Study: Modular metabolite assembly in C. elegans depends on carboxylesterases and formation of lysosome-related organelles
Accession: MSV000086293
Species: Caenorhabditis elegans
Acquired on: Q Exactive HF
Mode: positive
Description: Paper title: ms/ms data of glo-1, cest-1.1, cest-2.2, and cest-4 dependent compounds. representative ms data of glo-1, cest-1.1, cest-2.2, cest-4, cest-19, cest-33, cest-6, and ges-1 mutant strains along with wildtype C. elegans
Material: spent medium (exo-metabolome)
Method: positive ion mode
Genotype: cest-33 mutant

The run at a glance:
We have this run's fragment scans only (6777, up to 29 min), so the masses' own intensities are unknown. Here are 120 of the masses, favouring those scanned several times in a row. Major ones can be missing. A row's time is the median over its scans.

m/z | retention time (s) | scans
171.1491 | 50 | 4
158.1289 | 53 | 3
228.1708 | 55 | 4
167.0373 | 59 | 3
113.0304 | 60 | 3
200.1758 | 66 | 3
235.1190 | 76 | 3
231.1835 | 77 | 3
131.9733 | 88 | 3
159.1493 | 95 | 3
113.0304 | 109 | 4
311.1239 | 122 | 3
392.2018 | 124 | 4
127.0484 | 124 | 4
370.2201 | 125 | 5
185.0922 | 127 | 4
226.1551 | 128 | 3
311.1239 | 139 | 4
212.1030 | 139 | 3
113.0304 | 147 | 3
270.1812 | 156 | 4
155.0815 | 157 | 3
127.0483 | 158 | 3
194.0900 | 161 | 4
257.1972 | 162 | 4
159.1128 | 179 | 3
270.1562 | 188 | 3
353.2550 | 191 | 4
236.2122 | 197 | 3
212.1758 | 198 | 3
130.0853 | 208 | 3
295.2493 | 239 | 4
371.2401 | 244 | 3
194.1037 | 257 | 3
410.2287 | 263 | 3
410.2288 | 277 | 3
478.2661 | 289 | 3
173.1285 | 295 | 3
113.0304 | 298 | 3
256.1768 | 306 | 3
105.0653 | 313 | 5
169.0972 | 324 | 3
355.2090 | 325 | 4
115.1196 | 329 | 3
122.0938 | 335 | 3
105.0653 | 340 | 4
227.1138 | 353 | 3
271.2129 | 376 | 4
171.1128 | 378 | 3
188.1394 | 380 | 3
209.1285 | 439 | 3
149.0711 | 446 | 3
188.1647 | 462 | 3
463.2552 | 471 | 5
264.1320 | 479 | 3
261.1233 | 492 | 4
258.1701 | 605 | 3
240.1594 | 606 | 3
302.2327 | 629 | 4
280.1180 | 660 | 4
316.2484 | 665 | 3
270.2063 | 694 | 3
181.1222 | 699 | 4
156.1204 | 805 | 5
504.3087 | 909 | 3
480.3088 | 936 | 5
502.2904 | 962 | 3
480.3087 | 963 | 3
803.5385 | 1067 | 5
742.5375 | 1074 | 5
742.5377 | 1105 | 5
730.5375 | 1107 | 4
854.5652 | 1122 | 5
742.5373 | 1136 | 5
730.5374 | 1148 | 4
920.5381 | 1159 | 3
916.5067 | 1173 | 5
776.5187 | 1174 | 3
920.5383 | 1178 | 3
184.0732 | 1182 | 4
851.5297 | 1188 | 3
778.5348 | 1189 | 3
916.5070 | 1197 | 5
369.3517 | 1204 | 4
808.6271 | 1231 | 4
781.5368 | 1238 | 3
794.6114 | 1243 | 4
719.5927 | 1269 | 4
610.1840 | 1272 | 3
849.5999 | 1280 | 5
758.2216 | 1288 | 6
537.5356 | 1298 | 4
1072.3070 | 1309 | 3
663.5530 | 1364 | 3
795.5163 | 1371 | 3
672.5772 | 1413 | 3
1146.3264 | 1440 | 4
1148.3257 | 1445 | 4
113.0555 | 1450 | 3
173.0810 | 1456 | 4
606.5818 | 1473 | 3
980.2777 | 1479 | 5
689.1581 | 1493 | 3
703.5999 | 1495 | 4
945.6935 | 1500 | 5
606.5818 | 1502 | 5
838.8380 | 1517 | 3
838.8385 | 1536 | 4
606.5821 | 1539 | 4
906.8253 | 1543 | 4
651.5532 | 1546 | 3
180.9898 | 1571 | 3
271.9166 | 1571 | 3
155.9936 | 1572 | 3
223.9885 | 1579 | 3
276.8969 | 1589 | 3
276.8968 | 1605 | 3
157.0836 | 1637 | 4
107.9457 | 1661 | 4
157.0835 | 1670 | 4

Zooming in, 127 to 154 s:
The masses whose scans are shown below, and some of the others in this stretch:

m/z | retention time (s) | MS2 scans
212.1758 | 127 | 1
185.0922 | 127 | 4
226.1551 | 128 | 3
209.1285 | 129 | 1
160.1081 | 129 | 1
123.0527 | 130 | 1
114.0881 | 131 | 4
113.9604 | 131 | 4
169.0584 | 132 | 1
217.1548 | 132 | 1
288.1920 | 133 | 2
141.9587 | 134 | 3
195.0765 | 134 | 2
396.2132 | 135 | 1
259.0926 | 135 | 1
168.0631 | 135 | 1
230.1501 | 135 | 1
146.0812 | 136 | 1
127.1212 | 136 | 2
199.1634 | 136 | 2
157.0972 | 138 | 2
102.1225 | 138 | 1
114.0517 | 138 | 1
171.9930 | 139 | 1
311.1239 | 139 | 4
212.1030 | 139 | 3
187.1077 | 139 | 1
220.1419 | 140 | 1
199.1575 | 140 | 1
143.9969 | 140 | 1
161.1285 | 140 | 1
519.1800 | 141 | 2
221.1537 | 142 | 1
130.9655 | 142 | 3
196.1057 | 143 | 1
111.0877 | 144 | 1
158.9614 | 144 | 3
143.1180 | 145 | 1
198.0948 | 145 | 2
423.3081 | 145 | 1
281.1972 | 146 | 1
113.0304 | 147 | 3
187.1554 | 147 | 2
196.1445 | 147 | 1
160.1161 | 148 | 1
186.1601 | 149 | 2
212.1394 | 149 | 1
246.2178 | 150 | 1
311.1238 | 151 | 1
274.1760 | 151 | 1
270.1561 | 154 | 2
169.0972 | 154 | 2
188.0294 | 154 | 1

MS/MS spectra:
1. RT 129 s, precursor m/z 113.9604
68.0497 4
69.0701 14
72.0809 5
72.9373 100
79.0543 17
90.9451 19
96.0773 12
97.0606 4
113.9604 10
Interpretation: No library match. No formula scored well.

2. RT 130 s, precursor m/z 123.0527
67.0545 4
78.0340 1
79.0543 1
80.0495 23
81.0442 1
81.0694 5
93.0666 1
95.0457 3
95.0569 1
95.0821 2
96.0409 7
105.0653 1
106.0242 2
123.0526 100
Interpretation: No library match. No formula scored well. Neutral losses: HCN to 96.0409.

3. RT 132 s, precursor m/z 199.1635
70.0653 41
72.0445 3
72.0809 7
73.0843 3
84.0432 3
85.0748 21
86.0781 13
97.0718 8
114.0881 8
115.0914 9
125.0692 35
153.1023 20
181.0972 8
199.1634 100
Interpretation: Composition C10H20N3O+; not identified further. The selected precursor is its M+1 isotope peak.

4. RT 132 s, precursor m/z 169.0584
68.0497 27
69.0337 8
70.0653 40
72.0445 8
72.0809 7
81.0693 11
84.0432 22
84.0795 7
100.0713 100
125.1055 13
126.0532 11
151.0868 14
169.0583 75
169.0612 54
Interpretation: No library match. No formula scored well. Neutral losses: HNCO to 126.0532. Low-mass fragments fit 72.0809 C4H10N+, 72.0445 C3H6NO+, 70.0653 C4H8N+, 69.0337 C4H5O+. Commonly read as 70.0653 (proline immonium), though other structures fit.

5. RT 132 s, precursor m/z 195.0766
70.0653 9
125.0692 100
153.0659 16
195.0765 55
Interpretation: Composition C9H11N2O3+; not identified further. Another ion of the same compound would help confirm this. Much of the strong signal is not assigned to this ion.

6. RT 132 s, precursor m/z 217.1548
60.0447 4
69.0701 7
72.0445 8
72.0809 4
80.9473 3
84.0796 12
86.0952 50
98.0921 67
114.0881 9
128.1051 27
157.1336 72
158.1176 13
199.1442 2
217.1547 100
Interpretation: Composition C10H21N2O3+; not identified further. This scan alone may not settle the call.

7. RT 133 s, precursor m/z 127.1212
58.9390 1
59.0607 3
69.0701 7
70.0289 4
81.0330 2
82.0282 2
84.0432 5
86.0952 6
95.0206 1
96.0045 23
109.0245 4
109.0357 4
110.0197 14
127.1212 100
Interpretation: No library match. No formula scored well.

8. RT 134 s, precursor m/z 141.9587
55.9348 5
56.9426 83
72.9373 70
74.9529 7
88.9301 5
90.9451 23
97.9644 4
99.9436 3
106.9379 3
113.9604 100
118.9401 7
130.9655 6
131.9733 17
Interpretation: Reads as inorganic or metal-containing ion.

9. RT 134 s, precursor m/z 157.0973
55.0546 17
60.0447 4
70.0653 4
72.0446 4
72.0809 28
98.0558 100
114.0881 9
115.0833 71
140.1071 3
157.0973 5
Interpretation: Ion formula probably C7H13N2O2+. Possibly formed in the source. Much of the strong signal is not assigned to this ion.

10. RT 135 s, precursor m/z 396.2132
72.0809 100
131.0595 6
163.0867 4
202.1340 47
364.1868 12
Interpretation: Ion formula probably C19H30N3O6+.

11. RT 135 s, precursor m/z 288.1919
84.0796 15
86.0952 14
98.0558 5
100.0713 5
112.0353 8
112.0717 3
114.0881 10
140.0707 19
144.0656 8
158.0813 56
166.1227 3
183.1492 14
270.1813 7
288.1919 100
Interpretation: [M+H]+ of C13H25N3O4; best candidate, uncertain: N1-succinyl,N8-acetylspermidine, CC(=O)NCCCCNCCCNC(=O)CCC(=O)O.
Chance of each structure for C13H25N3O4 [M+H]+:
- 0.58 N1-succinyl,N8-acetylspermidine, CC(=O)NCCCCNCCCNC(=O)CCC(=O)O
- 0.10 N1-acetyl,N8-succinylspermidine, CC(=O)NCCCNCCCCNC(=O)CCC(=O)O
- 0.32 none of these

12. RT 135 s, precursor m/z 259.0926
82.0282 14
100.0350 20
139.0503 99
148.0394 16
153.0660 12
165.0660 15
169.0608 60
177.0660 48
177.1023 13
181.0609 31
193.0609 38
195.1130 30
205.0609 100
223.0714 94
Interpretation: Ion C10H15N2O6+, likely [M+H]+ of C10H14N2O6; structure open.
Chance of each structure for C10H14N2O6 [M+H]+:
- 0.28 1-Methylpseudouridine, Cn1cc(C2OC(CO)C(O)C2O)c(=O)[nH]c1=O
- 0.04 Cn1c(=O)[nH]cc(C2OC(CO)C(O)C2O)c1=O
- 0.68 none of these

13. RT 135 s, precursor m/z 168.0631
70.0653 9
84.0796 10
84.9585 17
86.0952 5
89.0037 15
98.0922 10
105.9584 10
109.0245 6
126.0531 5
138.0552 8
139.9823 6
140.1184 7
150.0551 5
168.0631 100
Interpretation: Ion formula probably C6H11NNaO3+. Another ion of the same compound would help confirm this.

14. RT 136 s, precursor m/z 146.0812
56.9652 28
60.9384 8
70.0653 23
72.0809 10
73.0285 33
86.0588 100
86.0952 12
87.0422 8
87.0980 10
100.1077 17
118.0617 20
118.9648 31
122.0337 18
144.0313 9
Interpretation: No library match. No formula scored well. Neutral losses: C2H4O2 to 86.0588, C2H2O3 to 72.0809. Low-mass fragments fit 73.0285 C3H5O2+, 72.0809 C4H10N+, 70.0653 C4H8N+. Commonly read as 70.0653 (proline immonium), though other structures fit.

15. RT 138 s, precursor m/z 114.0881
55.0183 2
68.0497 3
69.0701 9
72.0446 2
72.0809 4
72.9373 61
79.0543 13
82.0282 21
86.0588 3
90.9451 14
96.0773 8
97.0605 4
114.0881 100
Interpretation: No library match. No formula scored well. Neutral losses: H2O to 96.0773.

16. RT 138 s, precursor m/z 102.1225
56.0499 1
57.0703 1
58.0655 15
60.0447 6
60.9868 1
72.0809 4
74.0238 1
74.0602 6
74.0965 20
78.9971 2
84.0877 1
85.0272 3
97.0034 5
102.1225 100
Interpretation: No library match. No formula scored well.

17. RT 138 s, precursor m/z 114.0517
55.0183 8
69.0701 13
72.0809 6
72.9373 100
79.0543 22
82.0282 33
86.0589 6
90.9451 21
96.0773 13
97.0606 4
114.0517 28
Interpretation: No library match. No formula scored well. Low-mass fragments fit 69.0701 C5H9+.

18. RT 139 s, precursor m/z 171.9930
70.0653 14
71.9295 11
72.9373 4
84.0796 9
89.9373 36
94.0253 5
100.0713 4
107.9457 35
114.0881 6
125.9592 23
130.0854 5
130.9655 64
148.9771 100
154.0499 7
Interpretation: Reads as inorganic or metal-containing ion.

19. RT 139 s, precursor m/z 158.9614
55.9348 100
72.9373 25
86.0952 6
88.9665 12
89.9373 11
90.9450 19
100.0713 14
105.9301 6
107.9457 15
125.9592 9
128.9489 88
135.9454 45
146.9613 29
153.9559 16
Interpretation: Reads as salt cluster ion.

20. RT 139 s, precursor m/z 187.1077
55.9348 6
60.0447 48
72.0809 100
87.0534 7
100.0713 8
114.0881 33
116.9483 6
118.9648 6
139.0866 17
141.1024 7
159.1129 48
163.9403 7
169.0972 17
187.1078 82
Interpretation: Composition C8H15N2O3+; not identified further.
Chance of each structure for C8H14N2O3 [M+H]+:
- 0.33 3-(hydroxymethyl)-6-propan-2-ylpiperazine-2,5-dione, CC(C)C1NC(=O)C(CO)NC1=O
- 0.67 none of these

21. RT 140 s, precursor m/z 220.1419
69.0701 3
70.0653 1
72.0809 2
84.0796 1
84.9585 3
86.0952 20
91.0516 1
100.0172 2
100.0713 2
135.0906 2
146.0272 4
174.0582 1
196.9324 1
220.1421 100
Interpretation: Composition C10H19N3NaO+; not identified further. Another ion of the same compound would help confirm this.

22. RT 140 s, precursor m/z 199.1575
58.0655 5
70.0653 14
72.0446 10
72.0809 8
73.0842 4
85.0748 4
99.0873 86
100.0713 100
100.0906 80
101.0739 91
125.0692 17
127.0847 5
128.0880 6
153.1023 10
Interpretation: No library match. No formula scored well. Low-mass fragments fit 72.0809 C4H10N+, 72.0446 C3H6NO+, 70.0653 C4H8N+.

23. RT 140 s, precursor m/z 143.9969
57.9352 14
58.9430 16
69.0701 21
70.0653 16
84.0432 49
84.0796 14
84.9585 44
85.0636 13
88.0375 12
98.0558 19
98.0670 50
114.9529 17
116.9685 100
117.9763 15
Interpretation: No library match. No formula scored well.

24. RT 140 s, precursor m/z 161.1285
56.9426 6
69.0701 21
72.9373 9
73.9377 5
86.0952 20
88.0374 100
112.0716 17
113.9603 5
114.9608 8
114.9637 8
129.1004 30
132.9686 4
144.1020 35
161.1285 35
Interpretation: Ion formula probably C7H17N2O2+. Another ion of the same compound would help confirm this. Much of the strong signal is not assigned to this ion.

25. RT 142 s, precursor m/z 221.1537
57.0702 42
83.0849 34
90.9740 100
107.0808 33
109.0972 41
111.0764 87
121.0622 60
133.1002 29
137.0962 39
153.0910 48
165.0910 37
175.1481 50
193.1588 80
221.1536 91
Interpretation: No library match. No formula scored well. Neutral losses: CO to 193.1588, CH2O2 to 175.1481, C4H8 to 165.0910, C5H8 to 153.0910. Low-mass fragments fit 83.0849 C6H11+.

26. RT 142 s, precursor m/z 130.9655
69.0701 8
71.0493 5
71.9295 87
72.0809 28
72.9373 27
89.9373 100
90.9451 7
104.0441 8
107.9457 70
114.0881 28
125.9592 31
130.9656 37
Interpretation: Reads as inorganic or metal-containing ion.

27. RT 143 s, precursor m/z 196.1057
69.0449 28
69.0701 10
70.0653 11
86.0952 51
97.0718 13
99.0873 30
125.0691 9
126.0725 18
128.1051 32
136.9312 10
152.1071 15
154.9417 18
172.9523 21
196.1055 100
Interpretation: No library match. No formula scored well. Low-mass fragments fit 70.0653 C4H8N+, 69.0701 C5H9+, 69.0449 C3H5N2+. Commonly read as 70.0653 (proline immonium), though other structures fit.

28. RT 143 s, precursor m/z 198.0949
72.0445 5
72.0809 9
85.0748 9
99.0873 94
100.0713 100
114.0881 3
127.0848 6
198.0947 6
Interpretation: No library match. No formula scored well. Low-mass fragments fit 72.0809 C4H10N+, 72.0445 C3H6NO+.

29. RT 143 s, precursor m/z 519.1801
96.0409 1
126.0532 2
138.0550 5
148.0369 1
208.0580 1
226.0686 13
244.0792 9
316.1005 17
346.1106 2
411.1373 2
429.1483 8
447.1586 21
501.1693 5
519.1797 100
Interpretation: Likely (NAG)(NAM)-None, CC(=O)NC1C(OC2C(CO)OC(O)C(NC(C)=O)C2OC(C)C(=O)O)OC(CO)C(O)C1O (C19H32N2O13, [M+Na]+). Class: Organooxygen compounds.
Chance of each structure for C19H32N2O13 [M+Na]+:
- 0.75 (NAG)(NAM)-None, CC(=O)NC1C(OC2C(CO)OC(O)C(NC(C)=O)C2OC(C)C(=O)O)OC(CO)C(O)C1O
- 0.10 CC(=O)NC(C=O)C(OC(C)C(=O)O)C(OC1OC(CO)C(O)C(O)C1NC(C)=O)C(O)CO
- 0.03 beta-MurNAc-(1->4)-GlcpNAc, CC(=O)NC1C(O)OC(CO)C(OC2OC(CO)C(O)C(OC(C)C(=O)O)C2NC(C)=O)C1O
- 0.12 none of these

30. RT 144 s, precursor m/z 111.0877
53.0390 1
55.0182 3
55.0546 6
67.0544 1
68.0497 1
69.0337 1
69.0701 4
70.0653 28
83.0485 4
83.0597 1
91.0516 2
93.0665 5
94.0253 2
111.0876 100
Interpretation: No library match. No formula scored well.

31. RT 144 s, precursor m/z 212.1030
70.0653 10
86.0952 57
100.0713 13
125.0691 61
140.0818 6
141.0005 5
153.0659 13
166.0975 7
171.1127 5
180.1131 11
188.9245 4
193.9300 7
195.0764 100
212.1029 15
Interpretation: Ion C9H14N3O3+, likely [M+H]+ of C9H13N3O3; structure open. Class: Carboxylic acids and derivatives. This scan alone may not settle the call.
Chance of each structure for C9H13N3O3 [M+H]+:
- 0.10 NC(=O)CC1NC(=O)C2CCCN2C1=O (in silico)
- 0.90 none of these

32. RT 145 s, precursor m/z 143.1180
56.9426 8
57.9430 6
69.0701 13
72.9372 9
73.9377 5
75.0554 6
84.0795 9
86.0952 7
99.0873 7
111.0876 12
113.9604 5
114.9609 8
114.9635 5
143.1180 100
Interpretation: Ion C7H15N2O+, likely [M+H]+ of C7H14N2O; structure open.

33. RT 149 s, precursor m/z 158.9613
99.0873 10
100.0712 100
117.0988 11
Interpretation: Reads as salt cluster ion. This scan alone may not settle the call.

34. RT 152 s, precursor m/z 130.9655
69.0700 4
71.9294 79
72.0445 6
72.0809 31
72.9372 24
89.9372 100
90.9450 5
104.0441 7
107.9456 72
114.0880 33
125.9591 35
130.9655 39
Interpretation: Reads as inorganic or metal-containing ion.

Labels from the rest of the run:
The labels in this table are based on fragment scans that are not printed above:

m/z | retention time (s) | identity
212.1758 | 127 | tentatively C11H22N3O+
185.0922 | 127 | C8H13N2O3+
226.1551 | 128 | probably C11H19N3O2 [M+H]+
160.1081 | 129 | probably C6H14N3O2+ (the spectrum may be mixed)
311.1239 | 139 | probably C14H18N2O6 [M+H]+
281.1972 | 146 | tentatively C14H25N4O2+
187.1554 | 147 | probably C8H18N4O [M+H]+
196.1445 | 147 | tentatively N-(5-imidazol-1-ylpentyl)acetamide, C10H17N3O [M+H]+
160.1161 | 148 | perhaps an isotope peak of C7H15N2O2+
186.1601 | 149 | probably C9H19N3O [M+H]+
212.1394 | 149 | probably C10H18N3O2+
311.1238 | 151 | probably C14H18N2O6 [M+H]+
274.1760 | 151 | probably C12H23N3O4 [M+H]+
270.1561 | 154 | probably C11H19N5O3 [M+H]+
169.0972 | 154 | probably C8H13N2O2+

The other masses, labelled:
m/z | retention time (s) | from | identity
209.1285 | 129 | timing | probably [M+H-NH3]+ of the molecule that gives 226.1551 (C11H19N3O2)
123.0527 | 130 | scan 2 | unassigned
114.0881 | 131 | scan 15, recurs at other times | unassigned (perhaps background, or a peak's tail)
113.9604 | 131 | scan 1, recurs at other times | unassigned (perhaps background, or a peak's tail)
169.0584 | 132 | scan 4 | unassigned
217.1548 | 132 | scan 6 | probably C10H21N2O3+
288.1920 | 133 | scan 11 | tentatively N1-succinyl,N8-acetylspermidine, C13H25N3O4 [M+H]+
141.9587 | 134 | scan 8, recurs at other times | probably an inorganic or metal-containing ion (perhaps background, or a peak's tail)
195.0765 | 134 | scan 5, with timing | probably [M+H-NH3]+ of the molecule that gives 212.1030 (C9H13N3O3)
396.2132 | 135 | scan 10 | tentatively C19H30N3O6+
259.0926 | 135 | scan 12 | probably C10H14N2O6 [M+H]+
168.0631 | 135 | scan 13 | tentatively C6H11NNaO3+
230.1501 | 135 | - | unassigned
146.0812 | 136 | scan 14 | unassigned
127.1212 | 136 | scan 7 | unassigned
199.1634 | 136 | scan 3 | perhaps an isotope peak of C10H20N3O+
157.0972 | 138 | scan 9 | tentatively C7H13N2O2+ (the spectrum may be mixed)
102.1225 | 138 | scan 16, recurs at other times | unassigned (perhaps background, or a peak's tail)
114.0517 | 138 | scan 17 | unassigned
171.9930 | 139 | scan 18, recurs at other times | probably an inorganic or metal-containing ion (perhaps background, or a peak's tail)
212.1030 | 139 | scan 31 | probably C9H13N3O3 [M+H]+
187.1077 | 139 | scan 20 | C8H15N2O3+
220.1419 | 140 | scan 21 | probably C10H19N3NaO+
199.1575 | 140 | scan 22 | unassigned
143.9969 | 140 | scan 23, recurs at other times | unassigned (perhaps background, or a peak's tail)
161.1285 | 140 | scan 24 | tentatively C7H17N2O2+ (the spectrum may be mixed)
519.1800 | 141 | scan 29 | likely (NAG)(NAM)-None, C19H32N2O13 [M+Na]+
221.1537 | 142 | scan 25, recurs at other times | unassigned (perhaps background, or a peak's tail)
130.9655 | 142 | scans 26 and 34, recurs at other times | probably an inorganic or metal-containing ion (perhaps background, or a peak's tail)
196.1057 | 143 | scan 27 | unassigned
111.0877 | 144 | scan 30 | unassigned
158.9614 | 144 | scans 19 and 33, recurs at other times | probably a salt cluster ion (perhaps background, or a peak's tail)
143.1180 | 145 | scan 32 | probably C7H14N2O [M+H]+
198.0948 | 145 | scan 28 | unassigned
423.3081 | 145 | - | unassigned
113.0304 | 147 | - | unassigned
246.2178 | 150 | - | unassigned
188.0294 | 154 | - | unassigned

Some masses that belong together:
- At 128 s, 2 masses probably come from one molecule, C11H19N3O2: 226.1551 [M+H]+ and 209.1285 [M+H-NH3]+.
- At 139 s, 2 masses probably come from one molecule, C9H13N3O3: 212.1030 [M+H]+ and 195.0765 [M+H-NH3]+.